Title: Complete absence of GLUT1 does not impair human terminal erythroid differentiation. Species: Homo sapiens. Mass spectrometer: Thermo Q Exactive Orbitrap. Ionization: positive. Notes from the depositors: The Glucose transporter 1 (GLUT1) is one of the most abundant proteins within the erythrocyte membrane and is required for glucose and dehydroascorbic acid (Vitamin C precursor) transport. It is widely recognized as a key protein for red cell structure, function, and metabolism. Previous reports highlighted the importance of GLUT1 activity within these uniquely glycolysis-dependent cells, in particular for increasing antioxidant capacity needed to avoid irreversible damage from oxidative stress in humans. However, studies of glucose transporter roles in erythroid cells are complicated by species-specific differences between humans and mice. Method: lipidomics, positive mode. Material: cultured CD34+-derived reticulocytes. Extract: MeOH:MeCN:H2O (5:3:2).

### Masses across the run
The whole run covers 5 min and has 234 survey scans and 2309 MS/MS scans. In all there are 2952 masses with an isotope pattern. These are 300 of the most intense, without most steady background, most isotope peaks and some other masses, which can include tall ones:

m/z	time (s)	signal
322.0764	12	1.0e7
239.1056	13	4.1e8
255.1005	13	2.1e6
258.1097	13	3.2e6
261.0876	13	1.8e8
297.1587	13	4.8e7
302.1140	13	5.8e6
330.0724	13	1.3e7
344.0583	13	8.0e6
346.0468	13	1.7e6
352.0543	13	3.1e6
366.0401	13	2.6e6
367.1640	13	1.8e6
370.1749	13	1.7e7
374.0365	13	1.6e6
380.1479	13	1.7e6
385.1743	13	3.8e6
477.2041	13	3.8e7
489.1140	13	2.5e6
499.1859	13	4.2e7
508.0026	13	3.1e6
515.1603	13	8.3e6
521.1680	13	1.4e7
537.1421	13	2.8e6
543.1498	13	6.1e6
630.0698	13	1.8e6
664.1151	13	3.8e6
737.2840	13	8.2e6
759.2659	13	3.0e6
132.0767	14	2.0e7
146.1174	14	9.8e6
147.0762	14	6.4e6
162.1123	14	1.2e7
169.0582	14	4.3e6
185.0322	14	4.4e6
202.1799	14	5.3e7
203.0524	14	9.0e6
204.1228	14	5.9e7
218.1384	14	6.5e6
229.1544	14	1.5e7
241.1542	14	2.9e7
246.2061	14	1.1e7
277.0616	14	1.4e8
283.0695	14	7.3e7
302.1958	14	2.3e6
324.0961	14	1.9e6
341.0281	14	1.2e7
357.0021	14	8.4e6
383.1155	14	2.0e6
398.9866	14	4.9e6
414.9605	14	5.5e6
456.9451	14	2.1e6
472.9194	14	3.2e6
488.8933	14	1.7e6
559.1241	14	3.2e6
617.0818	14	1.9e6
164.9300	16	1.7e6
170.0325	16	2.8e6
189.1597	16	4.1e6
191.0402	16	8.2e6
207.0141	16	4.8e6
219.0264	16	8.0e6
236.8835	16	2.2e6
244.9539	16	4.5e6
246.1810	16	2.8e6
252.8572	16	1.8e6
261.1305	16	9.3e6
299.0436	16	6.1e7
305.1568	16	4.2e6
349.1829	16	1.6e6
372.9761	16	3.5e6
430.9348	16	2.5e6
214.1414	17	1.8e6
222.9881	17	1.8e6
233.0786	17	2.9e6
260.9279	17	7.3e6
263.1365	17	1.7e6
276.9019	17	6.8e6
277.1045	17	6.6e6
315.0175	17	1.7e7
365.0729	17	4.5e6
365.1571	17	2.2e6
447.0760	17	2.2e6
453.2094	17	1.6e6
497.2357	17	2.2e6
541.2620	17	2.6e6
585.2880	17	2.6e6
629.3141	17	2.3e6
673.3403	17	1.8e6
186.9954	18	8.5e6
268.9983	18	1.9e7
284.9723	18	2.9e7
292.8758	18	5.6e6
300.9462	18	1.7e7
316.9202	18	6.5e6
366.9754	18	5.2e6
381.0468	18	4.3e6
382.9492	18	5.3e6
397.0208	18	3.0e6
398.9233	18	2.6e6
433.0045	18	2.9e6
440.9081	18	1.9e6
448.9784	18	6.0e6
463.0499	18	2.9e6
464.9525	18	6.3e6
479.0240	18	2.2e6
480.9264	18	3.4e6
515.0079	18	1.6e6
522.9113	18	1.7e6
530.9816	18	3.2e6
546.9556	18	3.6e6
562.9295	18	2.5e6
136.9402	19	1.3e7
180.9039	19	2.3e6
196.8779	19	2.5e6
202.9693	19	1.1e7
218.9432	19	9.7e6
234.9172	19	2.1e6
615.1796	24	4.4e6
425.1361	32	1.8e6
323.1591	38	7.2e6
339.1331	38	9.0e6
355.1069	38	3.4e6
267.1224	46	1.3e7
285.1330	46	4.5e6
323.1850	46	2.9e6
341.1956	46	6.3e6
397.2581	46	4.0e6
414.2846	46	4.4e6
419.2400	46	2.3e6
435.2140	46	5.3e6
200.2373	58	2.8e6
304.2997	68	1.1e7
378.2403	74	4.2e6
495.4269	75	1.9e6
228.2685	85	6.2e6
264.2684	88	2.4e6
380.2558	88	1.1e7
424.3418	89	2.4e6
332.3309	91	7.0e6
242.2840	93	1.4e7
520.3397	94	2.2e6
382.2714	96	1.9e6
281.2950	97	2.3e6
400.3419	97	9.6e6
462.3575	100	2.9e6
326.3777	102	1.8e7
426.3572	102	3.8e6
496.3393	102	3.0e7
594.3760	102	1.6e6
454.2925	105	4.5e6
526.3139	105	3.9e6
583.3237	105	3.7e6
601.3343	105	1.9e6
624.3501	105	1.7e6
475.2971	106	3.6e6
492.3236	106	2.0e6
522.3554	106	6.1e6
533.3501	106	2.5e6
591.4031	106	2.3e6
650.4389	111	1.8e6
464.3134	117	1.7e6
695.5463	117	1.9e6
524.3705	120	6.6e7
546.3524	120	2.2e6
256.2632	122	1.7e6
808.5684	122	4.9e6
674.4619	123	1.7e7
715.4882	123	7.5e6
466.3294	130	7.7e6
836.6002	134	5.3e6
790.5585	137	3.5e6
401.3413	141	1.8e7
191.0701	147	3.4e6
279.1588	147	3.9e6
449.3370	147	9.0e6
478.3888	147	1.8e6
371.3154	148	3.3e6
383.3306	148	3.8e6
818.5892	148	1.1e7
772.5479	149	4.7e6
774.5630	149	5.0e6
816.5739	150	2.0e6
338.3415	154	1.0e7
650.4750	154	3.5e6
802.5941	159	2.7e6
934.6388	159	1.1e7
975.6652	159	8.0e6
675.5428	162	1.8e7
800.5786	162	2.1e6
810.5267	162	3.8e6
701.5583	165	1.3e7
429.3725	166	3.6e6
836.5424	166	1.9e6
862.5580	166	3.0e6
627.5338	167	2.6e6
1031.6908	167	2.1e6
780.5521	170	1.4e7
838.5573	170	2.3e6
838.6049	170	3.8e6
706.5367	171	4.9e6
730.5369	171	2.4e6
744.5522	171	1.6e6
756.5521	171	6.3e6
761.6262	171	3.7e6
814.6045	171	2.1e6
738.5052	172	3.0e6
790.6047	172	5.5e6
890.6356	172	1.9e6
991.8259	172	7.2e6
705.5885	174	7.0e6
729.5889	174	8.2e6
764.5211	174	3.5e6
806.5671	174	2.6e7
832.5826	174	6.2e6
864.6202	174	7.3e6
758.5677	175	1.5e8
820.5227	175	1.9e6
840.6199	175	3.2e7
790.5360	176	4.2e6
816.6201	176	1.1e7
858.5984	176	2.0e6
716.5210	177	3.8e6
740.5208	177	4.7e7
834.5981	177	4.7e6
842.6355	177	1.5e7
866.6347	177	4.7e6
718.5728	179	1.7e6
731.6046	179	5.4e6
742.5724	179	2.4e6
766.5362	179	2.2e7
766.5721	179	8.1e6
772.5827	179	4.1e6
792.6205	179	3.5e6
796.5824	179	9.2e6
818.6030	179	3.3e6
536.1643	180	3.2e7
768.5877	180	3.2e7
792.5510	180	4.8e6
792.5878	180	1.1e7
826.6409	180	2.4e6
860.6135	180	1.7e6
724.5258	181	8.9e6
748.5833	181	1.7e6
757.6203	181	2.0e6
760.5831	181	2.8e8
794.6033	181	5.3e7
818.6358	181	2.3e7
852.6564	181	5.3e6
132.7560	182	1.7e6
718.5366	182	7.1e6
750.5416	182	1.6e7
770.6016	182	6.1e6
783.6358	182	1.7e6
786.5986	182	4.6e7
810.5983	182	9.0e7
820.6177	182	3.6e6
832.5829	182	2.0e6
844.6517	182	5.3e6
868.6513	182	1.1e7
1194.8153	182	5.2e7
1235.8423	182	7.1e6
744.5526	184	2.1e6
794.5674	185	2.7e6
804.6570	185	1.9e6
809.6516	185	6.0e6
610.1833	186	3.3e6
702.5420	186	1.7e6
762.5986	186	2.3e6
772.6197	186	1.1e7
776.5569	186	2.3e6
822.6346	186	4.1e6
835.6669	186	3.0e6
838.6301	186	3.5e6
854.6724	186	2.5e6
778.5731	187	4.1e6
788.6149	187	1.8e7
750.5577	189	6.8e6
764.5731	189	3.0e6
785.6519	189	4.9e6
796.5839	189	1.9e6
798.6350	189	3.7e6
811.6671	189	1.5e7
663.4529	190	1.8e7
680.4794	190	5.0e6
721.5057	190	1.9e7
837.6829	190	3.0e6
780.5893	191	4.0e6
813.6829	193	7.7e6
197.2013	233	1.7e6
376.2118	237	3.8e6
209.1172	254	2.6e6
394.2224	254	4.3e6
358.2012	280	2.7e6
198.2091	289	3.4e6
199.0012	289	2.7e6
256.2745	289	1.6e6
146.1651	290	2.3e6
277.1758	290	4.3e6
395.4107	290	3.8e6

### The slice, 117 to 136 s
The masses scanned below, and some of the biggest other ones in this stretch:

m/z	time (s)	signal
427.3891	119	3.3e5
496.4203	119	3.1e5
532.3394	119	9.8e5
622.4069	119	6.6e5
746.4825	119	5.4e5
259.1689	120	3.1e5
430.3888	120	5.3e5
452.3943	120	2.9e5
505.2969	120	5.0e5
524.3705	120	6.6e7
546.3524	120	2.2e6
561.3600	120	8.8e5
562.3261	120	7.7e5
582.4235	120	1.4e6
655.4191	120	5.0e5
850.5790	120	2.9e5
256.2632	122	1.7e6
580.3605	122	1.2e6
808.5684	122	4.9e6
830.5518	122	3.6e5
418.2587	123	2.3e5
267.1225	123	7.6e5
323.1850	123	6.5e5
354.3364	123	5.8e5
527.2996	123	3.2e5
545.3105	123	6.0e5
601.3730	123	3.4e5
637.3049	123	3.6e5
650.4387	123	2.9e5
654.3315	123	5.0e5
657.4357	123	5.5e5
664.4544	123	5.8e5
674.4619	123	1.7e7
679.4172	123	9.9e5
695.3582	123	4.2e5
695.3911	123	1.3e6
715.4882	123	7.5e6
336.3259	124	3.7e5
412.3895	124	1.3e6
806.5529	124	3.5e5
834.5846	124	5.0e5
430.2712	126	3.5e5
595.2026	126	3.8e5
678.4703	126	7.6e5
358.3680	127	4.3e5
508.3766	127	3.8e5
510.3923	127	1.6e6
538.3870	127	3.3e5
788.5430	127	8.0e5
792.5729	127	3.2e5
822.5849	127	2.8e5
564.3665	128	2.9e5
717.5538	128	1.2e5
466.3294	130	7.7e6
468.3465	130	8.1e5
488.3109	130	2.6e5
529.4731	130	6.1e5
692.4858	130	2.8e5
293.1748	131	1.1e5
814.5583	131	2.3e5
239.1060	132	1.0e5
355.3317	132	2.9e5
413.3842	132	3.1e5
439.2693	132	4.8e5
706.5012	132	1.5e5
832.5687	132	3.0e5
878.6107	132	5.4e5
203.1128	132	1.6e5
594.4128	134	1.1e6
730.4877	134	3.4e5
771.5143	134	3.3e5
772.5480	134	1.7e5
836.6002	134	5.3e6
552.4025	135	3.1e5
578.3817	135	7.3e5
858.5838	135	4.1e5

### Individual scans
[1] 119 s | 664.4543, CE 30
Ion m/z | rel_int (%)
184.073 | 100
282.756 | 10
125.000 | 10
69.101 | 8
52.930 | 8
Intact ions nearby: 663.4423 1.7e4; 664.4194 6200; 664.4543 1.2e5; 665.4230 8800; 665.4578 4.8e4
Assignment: Ion formula probably C34H67NO9P+. Confidence 0.84. Class: Glycerophospholipids.
Peak formulas, by exact mass: 125.000 = C2H6O4P+ | 184.073 = C5H15NO4P+

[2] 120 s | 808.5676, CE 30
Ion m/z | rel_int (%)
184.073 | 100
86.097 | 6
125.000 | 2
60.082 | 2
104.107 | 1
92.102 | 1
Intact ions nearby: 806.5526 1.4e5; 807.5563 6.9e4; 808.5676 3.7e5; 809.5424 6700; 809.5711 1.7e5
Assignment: C42H83NO11P+; most likely C42H82NO11P as [M+H]+. No structure assigned. Confidence 0.88. Class: Glycerophospholipids.
Peak formulas, by exact mass: 86.097 = C5H12N+ | 184.073 = C5H15NO4P+

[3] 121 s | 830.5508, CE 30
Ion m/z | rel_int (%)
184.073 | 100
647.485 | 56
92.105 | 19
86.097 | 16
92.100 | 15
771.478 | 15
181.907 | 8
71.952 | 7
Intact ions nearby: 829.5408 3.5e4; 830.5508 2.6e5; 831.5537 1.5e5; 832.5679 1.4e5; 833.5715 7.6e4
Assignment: Appears at about the same time as scan 2, and the two masses fit one molecule, C42H82NO11P, as [M+H]+ there and [M+Na]+ here. The ion is then C42H82NNaO11P+.
Peak formulas, by exact mass: 86.097 = C5H12N+ | 771.478 = C39H73NaO11P+ loss of C3H9N

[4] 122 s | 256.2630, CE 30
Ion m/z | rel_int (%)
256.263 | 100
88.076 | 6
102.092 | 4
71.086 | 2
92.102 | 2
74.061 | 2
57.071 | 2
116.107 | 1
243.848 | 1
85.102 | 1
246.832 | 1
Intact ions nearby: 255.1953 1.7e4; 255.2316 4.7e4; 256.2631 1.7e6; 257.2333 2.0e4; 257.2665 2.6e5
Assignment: Tentatively Palmitamide, CCCCCCCCCCCCCCCC(N)=O or a related isomer (C16H33NO, [M+H]+). Confidence 0.54.
Peak formulas, by exact mass: 57.071 = C4H9+ loss of C12H25NO | 71.086 = C5H11+ loss of C11H23NO | 74.061 = C3H8NO+ loss of C13H26 | 85.102 = C6H13+ loss of C10H21NO | 88.076 = C4H10NO+ loss of C12H24 | 102.092 = C5H12NO+ loss of C11H22 | 116.107 = C6H14NO+ loss of C10H20 | 256.263 = C16H34NO+ (precursor)

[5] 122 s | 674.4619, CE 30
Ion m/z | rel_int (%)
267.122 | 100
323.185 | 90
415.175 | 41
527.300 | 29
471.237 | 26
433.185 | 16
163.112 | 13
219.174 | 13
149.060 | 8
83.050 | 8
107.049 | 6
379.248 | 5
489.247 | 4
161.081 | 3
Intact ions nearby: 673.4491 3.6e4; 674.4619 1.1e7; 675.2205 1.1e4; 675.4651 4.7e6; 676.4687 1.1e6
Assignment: The ion is C39H64NO8+.

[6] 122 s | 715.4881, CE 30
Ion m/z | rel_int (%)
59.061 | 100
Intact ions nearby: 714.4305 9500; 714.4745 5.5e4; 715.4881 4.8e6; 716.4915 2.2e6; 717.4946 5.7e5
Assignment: The ion is C41H67N2O8+. Another ion of the same compound would help confirm this. Confidence 0.92.
Peak formulas, by exact mass: 59.061 = C2H7N2+

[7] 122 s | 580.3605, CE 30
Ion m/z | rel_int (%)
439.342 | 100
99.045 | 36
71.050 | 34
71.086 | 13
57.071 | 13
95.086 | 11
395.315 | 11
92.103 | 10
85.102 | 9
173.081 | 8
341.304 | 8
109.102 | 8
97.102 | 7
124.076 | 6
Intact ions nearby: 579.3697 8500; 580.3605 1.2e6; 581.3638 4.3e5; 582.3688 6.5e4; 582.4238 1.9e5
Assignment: The ion is C28H55NO9P+.

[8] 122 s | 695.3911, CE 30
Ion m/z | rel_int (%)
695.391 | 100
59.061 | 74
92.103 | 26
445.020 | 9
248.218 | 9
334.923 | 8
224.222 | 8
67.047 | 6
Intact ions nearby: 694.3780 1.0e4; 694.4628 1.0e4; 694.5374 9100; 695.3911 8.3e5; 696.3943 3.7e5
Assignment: Comes out with scan 5, and the two masses fit one molecule, C39H60O8, as [M+NH4]+ there and [M+K]+ here. So this ion is probably C39H60KO8+.

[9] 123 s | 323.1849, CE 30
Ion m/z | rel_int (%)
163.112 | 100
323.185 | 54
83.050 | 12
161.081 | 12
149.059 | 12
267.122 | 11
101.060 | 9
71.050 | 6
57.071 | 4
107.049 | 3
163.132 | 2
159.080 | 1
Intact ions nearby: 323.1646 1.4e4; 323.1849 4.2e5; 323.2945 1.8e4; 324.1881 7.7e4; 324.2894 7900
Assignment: Ion formula probably C18H27O5+. Confidence 0.60.
Possible structures for C18H26O5 [M+H]+ (probability): CC(C)(C)c1cc(CCC(=O)OCC2(CO)COC2)ccc1O (in silico), p=0.14 | other, p=0.86
Peak formulas, by exact mass: 57.071 = C4H9+ | 71.050 = C4H7O+ | 83.050 = C5H7O+ | 101.060 = C5H9O2+ | 149.059 = C9H9O2+ loss of C9H18O3 | 161.081 = C7H13O4+ loss of C11H14O | 163.112 = C11H15O+ loss of C7H12O4 | 323.185 = C18H27O5+ (precursor)

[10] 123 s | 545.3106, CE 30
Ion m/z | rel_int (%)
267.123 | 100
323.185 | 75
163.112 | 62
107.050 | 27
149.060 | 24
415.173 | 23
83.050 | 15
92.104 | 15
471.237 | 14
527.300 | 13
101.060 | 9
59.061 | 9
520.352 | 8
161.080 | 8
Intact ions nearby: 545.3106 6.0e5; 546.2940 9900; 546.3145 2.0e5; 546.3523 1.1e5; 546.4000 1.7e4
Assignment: Likely CC(C)(C)c1cc(CCC(=O)OCC(CO)(CO)COC(=O)CCc2ccc(O)c(C(C)(C)C)c2)ccc1O (C31H44O8, [M+H]+). Confidence 0.72. Class: Benzene and substituted derivatives.
Possible structures for C31H44O8 [M+H]+ (probability): CC(C)(C)c1cc(CCC(=O)OCC(CO)(CO)COC(=O)CCc2ccc(O)c(C(C)(C)C)c2)ccc1O, p=0.72 | other, p=0.28
Peak formulas, by exact mass: 83.050 = C5H7O+ | 101.060 = C5H9O2+ | 107.050 = C7H7O+ hydroxybenzyl | 149.060 = C9H9O2+ | 163.112 = C11H15O+ (piece *Cc1ccc(O)c(C(C)(C)C)c1) | 267.123 = C14H19O5+ | 323.185 = C18H27O5+ (piece *CC(CO)(CO)COC(=O)CCc1ccc(O)c(C(C)(C)C)c1)

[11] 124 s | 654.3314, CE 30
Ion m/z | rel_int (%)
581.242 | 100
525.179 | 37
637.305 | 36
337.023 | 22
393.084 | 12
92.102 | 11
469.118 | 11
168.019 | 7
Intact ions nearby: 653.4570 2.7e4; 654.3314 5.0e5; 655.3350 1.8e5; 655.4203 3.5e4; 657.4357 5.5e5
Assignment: Ion formula probably C33H54NO8P2+.

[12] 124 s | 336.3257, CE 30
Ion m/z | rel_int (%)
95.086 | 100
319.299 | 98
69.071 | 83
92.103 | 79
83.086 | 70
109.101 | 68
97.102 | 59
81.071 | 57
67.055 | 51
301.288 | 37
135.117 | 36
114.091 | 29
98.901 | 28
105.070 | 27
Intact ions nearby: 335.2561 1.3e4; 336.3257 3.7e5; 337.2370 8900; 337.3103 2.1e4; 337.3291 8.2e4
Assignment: Ion formula probably C22H42NO+. Confidence 0.80.
Peak formulas, by exact mass: 67.055 = C5H7+ | 69.071 = C5H9+ | 81.071 = C6H9+ | 83.086 = C6H11+ | 95.086 = C7H11+ | 97.102 = C7H13+ | 105.070 = C8H9+ | 109.101 = C8H13+ | 114.091 = C6H12NO+ | 135.117 = C10H15+

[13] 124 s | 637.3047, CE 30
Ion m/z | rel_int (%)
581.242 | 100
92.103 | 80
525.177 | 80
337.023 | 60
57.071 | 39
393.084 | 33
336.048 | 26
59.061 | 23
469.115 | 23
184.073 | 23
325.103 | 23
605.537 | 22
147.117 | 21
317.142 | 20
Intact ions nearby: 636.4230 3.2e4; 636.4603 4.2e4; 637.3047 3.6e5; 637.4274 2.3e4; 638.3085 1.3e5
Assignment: Appears at about the same time as scan 11, whose fragments include this mass, so it may be a piece formed before the scan. Without that clue: Ion formula probably C33H51O8P2+.

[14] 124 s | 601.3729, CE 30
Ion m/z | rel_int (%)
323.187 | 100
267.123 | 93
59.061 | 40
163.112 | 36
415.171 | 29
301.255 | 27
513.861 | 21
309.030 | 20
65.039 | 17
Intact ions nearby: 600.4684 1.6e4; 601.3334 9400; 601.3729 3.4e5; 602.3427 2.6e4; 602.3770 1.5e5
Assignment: Low-mass fragments fit 163.112 C11H15O+, 65.039 C5H5+.

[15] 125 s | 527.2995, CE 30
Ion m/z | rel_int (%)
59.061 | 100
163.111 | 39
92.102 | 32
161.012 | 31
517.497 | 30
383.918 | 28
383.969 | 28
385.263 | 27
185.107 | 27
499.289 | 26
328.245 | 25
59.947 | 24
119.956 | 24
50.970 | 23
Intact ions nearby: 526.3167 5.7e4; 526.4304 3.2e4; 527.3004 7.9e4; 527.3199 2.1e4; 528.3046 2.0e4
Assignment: Ion formula probably C31H43O7+. Another ion of the same compound would help confirm this. Some main peaks are unassigned, so the spectrum may be mixed.

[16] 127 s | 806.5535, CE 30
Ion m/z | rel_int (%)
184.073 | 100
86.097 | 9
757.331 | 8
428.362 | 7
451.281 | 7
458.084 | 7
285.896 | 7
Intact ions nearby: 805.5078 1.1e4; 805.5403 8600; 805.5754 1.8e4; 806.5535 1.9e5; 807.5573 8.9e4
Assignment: Ion formula probably C42H81NO11P+. Confidence 0.68.
Peak formulas, by exact mass: 86.097 = C5H12N+ | 184.073 = C5H15NO4P+

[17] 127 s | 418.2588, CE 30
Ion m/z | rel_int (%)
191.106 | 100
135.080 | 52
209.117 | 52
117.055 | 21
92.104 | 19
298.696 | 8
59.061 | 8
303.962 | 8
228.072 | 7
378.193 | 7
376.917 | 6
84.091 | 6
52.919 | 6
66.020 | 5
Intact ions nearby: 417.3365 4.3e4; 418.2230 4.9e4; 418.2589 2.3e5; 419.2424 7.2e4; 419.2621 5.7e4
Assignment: The ion is C24H36NO5+. Another ion of the same compound would help confirm this. Confidence 0.94.
Peak formulas, by exact mass: 117.055 = C5H9O3+ | 135.080 = C9H11O+ | 191.106 = C12H15O2+ | 209.117 = C12H17O3+

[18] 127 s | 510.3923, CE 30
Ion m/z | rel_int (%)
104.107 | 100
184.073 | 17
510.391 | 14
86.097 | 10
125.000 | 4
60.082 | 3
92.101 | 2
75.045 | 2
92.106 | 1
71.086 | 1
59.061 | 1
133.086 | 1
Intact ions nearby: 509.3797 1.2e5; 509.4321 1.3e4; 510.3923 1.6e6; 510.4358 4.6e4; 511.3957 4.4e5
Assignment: Lipid LPC O-18:0 (C26H56NO6P, [M+H]+), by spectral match.
Peak formulas, by exact mass: 60.082 = C3H10N+ | 71.086 = C5H11+ | 75.045 = C3H7O2+ | 86.097 = C5H12N+ | 104.107 = C5H14NO+ | 125.000 = C2H6O4P+ | 184.073 = C5H15NO4P+ | 510.391 = C26H57NO6P+ (precursor)

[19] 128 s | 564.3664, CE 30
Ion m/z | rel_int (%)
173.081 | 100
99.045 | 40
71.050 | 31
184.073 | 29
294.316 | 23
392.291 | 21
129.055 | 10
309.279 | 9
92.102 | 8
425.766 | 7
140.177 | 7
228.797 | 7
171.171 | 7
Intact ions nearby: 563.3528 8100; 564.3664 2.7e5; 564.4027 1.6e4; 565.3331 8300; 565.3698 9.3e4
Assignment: Ion formula probably C28H55NO8P+.
Peak formulas, by exact mass: 71.050 = C4H7O+ | 99.045 = C5H7O2+ | 129.055 = C6H9O3+ | 173.081 = C8H13O4+ | 184.073 = C5H15NO4P+ | 294.316 = C20H40N+ | 309.279 = C20H37O2+

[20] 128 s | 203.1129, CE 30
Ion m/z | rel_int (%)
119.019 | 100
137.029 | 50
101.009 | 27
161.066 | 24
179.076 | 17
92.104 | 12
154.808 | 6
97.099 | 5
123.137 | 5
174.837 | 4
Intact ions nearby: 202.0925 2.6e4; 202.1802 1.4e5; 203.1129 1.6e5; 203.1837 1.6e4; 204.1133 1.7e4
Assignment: Likely magnesium adduct ion: MgC8H19O4+. Confidence 0.80.

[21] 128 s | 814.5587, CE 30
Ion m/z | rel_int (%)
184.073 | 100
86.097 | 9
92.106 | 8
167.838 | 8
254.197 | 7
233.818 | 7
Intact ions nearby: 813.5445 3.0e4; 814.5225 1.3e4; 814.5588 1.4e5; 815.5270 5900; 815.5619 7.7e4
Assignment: Ion formula probably C44H81NO10P+. Confidence 0.80. Class: Glycerophospholipids.
Possible structures (probability): p-isopgf2-pc, CCCCCCCCCCCCCCCC(=O)OCC(COP(=O)([O-])OCC[N+](C)(C)C)OC(=O)CCCC=CCC1C(O)CC(O)C1C=CC(O)CCCCC as [M+H-H2O]+, p=0.17 | CCC=CCC(O)C=CC1C2CC(OO2)C1CC=CCCCC(=O)OC(COCCCCCCCCCCCCCCCC)COP(=O)([O-])OCC[N+](C)(C)C as [M+H]+, p=0.05 | CCCCCCCCCCCCCCC=COCC(COP(=O)([O-])OCC[N+](C)(C)C)OC(=O)CCCC=CCC1C(O)CC(=O)C1C=CC(O)CCCCC as [M+H]+, p=0.05 | other, p=0.73
Peak formulas, by exact mass: 86.097 = C5H12N+ | 184.073 = C5H15NO4P+

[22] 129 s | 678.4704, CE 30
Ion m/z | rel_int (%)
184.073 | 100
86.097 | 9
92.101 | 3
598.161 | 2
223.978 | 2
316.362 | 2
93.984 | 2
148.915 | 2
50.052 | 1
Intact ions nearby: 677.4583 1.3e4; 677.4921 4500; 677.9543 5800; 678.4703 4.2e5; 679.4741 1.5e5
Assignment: Ion formula probably C35H69NO9P+. Confidence 0.88. Class: Glycerophospholipids.
Peak formulas, by exact mass: 86.097 = C5H12N+ | 184.073 = C5H15NO4P+

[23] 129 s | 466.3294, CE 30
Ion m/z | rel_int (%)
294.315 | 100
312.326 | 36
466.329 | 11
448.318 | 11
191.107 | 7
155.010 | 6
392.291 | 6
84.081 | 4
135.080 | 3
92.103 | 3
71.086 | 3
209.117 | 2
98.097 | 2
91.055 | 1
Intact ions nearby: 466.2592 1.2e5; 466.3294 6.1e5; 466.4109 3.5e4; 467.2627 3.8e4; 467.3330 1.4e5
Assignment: The ion is C23H49NO6P+.

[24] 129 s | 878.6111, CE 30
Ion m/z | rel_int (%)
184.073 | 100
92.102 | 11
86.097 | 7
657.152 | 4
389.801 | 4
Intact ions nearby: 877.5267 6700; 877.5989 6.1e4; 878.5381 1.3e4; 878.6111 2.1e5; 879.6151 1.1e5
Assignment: Ion formula probably C46H89NO12P+. This scan alone may not settle the call. Confidence 0.72.
Possible structures for C46H90NO13P [M+H-H2O]+ (probability): CCCCCCCCCCCCCCCC(=O)OCC(COC1OC(COP(=O)([O-])OCC[N+](C)(C)C)C(O)C(O)C1O)OC(=O)CCCCCCCCCCCCCCC, p=0.26 | other, p=0.74
Peak formulas, by exact mass: 86.097 = C5H12N+ | 184.073 = C5H15NO4P+

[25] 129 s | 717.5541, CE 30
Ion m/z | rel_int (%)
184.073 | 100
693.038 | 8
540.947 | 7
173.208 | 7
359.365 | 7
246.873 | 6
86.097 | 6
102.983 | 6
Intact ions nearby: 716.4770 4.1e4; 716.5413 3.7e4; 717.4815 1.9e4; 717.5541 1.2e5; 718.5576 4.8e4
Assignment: C39H78N2O7P+; most likely C39H77N2O7P as [M+H]+. No structure assigned. Confidence 0.72.
Peak formulas, by exact mass: 86.097 = C5H12N+ | 184.073 = C5H15NO4P+ | 359.365 = C21H47N2O2+

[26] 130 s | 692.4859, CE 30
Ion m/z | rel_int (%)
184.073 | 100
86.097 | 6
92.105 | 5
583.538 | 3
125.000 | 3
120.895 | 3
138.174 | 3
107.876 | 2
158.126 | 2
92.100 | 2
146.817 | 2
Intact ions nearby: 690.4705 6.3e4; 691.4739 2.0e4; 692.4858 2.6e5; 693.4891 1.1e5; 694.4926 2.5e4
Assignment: The ion is C36H71NO9P+. Confidence 0.97. Class: Glycerophospholipids.
Peak formulas, by exact mass: 86.097 = C5H12N+ | 184.073 = C5H15NO4P+

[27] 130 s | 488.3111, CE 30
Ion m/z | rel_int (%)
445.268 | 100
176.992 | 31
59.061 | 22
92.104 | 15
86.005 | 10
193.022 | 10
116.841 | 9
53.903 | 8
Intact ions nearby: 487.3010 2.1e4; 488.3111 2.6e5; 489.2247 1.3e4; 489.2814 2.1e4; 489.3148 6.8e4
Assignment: The ion is C23H48NNaO6P+. This scan alone may not settle the call.

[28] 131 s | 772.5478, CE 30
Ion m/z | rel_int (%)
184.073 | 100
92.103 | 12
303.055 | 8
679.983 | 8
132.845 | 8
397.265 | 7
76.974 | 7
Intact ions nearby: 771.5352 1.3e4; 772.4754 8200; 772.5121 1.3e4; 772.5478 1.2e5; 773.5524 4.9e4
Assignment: Probably PC 34:3;O, C42H78NO9P, as [M+H]+. Confidence 0.80.
Peak formulas, by exact mass: 184.073 = C5H15NO4P+

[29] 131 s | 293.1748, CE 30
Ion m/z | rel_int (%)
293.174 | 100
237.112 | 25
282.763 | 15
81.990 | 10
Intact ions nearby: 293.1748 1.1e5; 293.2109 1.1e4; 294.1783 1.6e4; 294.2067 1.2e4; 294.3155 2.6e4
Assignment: Ion formula probably C17H25O4+.

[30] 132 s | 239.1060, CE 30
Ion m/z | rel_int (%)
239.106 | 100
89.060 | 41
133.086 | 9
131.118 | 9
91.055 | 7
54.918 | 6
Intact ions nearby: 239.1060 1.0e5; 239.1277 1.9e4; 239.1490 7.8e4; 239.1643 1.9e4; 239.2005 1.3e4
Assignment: Ion formula probably C8H19N2O4S+. Confidence 0.50. The spectrum may be mixed.
Possible structures for C8H18N2O4S [M+H]+ (probability): [hexyl(methyl)sulfamoyl]carbamic acid, CCCCCCN(C)S(=O)(=O)NC(=O)O, p=0.12 | other, p=0.88
Peak formulas, by exact mass: 89.060 = C4H9O2+ loss of C4H10N2O2S | 91.055 = C7H7+ | 131.118 = C6H15N2O+ loss of C2H4O3S | 133.086 = C6H13O3+ loss of C2H6N2OS | 239.106 = C8H19N2O4S+ (precursor)

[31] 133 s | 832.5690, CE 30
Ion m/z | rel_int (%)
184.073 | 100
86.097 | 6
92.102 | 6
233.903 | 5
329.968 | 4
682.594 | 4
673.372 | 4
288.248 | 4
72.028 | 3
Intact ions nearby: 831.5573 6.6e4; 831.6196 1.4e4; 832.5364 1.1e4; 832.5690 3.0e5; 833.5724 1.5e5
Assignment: C44H83NO11P+; most likely C44H82NO11P as [M+H]+. No structure assigned. Confidence 0.71. Class: Glycerophospholipids.
Possible structures for C44H82NO11P [M+H]+ (probability): p-isopgf2-pc, CCCCCCCCCCCCCCCC(=O)OCC(COP(=O)([O-])OCC[N+](C)(C)C)OC(=O)CCCC=CCC1C(O)CC(O)C1C=CC(O)CCCCC, p=0.16 | other, p=0.84
Peak formulas, by exact mass: 86.097 = C5H12N+ | 184.073 = C5H15NO4P+ | 682.594 = C41H81NO4P+ loss of C3H2O7

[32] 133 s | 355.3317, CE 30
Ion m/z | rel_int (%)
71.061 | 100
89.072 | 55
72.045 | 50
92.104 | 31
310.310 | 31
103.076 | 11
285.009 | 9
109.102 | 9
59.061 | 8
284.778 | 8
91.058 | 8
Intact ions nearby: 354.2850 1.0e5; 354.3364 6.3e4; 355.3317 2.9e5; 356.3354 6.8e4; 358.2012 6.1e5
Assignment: C21H43N2O2+; most likely C21H42N2O2 as [M+H]+. No structure assigned. Confidence 0.78.
Peak formulas, by exact mass: 59.061 = C2H7N2+ | 71.061 = C3H7N2+ | 72.045 = C3H6NO+ | 89.072 = C3H9N2O+ | 103.076 = C5H11O2+ | 109.102 = C8H13+

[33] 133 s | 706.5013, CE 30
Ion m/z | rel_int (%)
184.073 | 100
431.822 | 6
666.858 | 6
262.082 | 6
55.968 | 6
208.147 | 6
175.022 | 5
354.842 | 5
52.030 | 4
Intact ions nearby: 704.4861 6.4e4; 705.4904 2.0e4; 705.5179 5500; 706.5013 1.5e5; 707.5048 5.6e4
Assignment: Probably PS O-31:1, C37H72NO9P, as [M+H]+. This scan alone may not settle the call. Confidence 0.76.
Peak formulas, by exact mass: 184.073 = C5H15NO4P+

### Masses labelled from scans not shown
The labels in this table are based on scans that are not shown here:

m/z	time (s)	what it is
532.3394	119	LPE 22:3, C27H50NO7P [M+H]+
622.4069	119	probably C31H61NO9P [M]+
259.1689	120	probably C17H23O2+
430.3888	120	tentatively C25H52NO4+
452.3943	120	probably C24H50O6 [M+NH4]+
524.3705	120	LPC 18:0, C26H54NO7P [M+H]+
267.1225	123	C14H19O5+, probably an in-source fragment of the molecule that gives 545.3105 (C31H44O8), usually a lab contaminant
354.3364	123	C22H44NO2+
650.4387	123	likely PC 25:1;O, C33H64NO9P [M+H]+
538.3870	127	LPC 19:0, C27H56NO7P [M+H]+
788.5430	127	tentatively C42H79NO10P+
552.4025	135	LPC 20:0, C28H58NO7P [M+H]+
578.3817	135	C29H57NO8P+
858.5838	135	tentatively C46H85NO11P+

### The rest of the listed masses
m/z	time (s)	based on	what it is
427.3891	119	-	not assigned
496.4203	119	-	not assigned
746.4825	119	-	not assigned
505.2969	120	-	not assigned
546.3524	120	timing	probably [M+Na]+ of the molecule that gives 524.3705 (LPC 18:0)
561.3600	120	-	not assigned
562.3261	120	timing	probably [M+K]+ of the molecule that gives 524.3705 (LPC 18:0)
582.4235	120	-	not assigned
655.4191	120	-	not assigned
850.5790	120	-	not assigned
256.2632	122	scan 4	tentatively Palmitamide or an isomer, C16H33NO [M+H]+, usually a lab contaminant
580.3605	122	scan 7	probably C28H55NO9P+
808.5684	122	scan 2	probably C42H82NO11P [M+H]+
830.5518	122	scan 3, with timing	probably [M+Na]+ of the molecule that gives 808.5684 (C42H82NO11P)
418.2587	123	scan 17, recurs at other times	probably C24H36NO5+ (perhaps background, or a peak's tail)
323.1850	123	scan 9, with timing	C18H27O5+, probably an in-source fragment of the molecule that gives 545.3105 (C31H44O8), usually a lab contaminant
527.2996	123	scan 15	tentatively C31H43O7+ (the spectrum may be mixed)
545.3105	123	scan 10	likely CC(C)(C)c1cc(CCC(=O)OCC(CO)(CO)COC(=O)CCc2ccc(O)c(C(C)(C)C)c2)ccc1O, C31H44O8 [M+H]+, usually a lab contaminant
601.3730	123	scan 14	not assigned
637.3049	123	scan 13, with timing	C33H51O8P2+, probably an in-source fragment of the molecule that gives 654.3315 (tentatively C33H54NO8P2+)
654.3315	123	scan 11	tentatively C33H54NO8P2+
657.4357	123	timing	probably [M+H]+ of the molecule that gives 674.4619 (C39H60O8)
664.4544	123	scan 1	tentatively C34H67NO9P+
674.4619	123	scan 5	probably C39H64NO8+, which with 657.4357, 679.4172 and 695.3911 fits [M+NH4]+ of C39H60O8
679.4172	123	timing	probably [M+Na]+ of the molecule that gives 674.4619 (C39H60O8)
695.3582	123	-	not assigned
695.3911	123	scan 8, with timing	probably [M+K]+ of the molecule that gives 674.4619 (C39H60O8)
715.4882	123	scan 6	probably C41H67N2O8+
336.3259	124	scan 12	tentatively C22H42NO+
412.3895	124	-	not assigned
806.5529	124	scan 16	tentatively C42H81NO11P+
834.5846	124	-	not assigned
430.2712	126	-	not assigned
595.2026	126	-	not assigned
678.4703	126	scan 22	tentatively C35H69NO9P+
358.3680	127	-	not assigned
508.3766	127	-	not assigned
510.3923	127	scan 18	putatively LPC O-18:0, C26H56NO6P [M+H]+
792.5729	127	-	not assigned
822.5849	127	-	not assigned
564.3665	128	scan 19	tentatively C28H55NO8P+
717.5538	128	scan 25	probably C39H77N2O7P [M+H]+
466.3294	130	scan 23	probably C23H49NO6P+
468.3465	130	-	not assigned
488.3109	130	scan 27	probably C23H48NNaO6P+
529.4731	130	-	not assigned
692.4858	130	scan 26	C36H71NO9P+
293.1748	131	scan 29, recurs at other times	tentatively C17H25O4+ (perhaps background, or a peak's tail)
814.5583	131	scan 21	tentatively C44H81NO10P+
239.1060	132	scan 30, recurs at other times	tentatively C8H19N2O4S+ (the spectrum may be mixed) (perhaps background, or a peak's tail)
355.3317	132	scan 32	probably C21H42N2O2 [M+H]+
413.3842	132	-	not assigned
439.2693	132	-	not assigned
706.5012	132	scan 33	likely PS O-31:1, C37H72NO9P [M+H]+
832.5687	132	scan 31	probably C44H82NO11P [M+H]+
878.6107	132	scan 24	tentatively C46H89NO12P+
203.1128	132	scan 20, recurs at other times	probably a magnesium adduct ion (perhaps background, or a peak's tail)
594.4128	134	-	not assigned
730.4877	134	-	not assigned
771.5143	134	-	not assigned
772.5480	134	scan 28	likely PC 34:3;O, C42H78NO9P [M+H]+
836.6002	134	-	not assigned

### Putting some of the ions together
- At 120 s, 3 masses probably come from one molecule, LPC 18:0 (C26H54NO7P): 524.3705 [M+H]+, 546.3524 [M+Na]+ and 562.3261 [M+K]+.
- At 122 s, 2 masses probably come from one molecule, C42H82NO11P: 808.5684 [M+H]+ and 830.5518 [M+Na]+.
- At 123 s, 3 masses probably come from one molecule, likely CC(C)(C)c1cc(CCC(=O)OCC(CO)(CO)COC(=O)CCc2ccc(O)c(C(C)(C)C)c2)ccc1O (C31H44O8), usually a lab contaminant: 545.3105 [M+H]+, 267.1225 fragment and 323.1850 fragment.
- At 123 s, 4 masses probably come from one molecule, C39H60O8: 674.4619 [M+NH4]+, 657.4357 [M+H]+, 679.4172 [M+Na]+ and 695.3911 [M+K]+.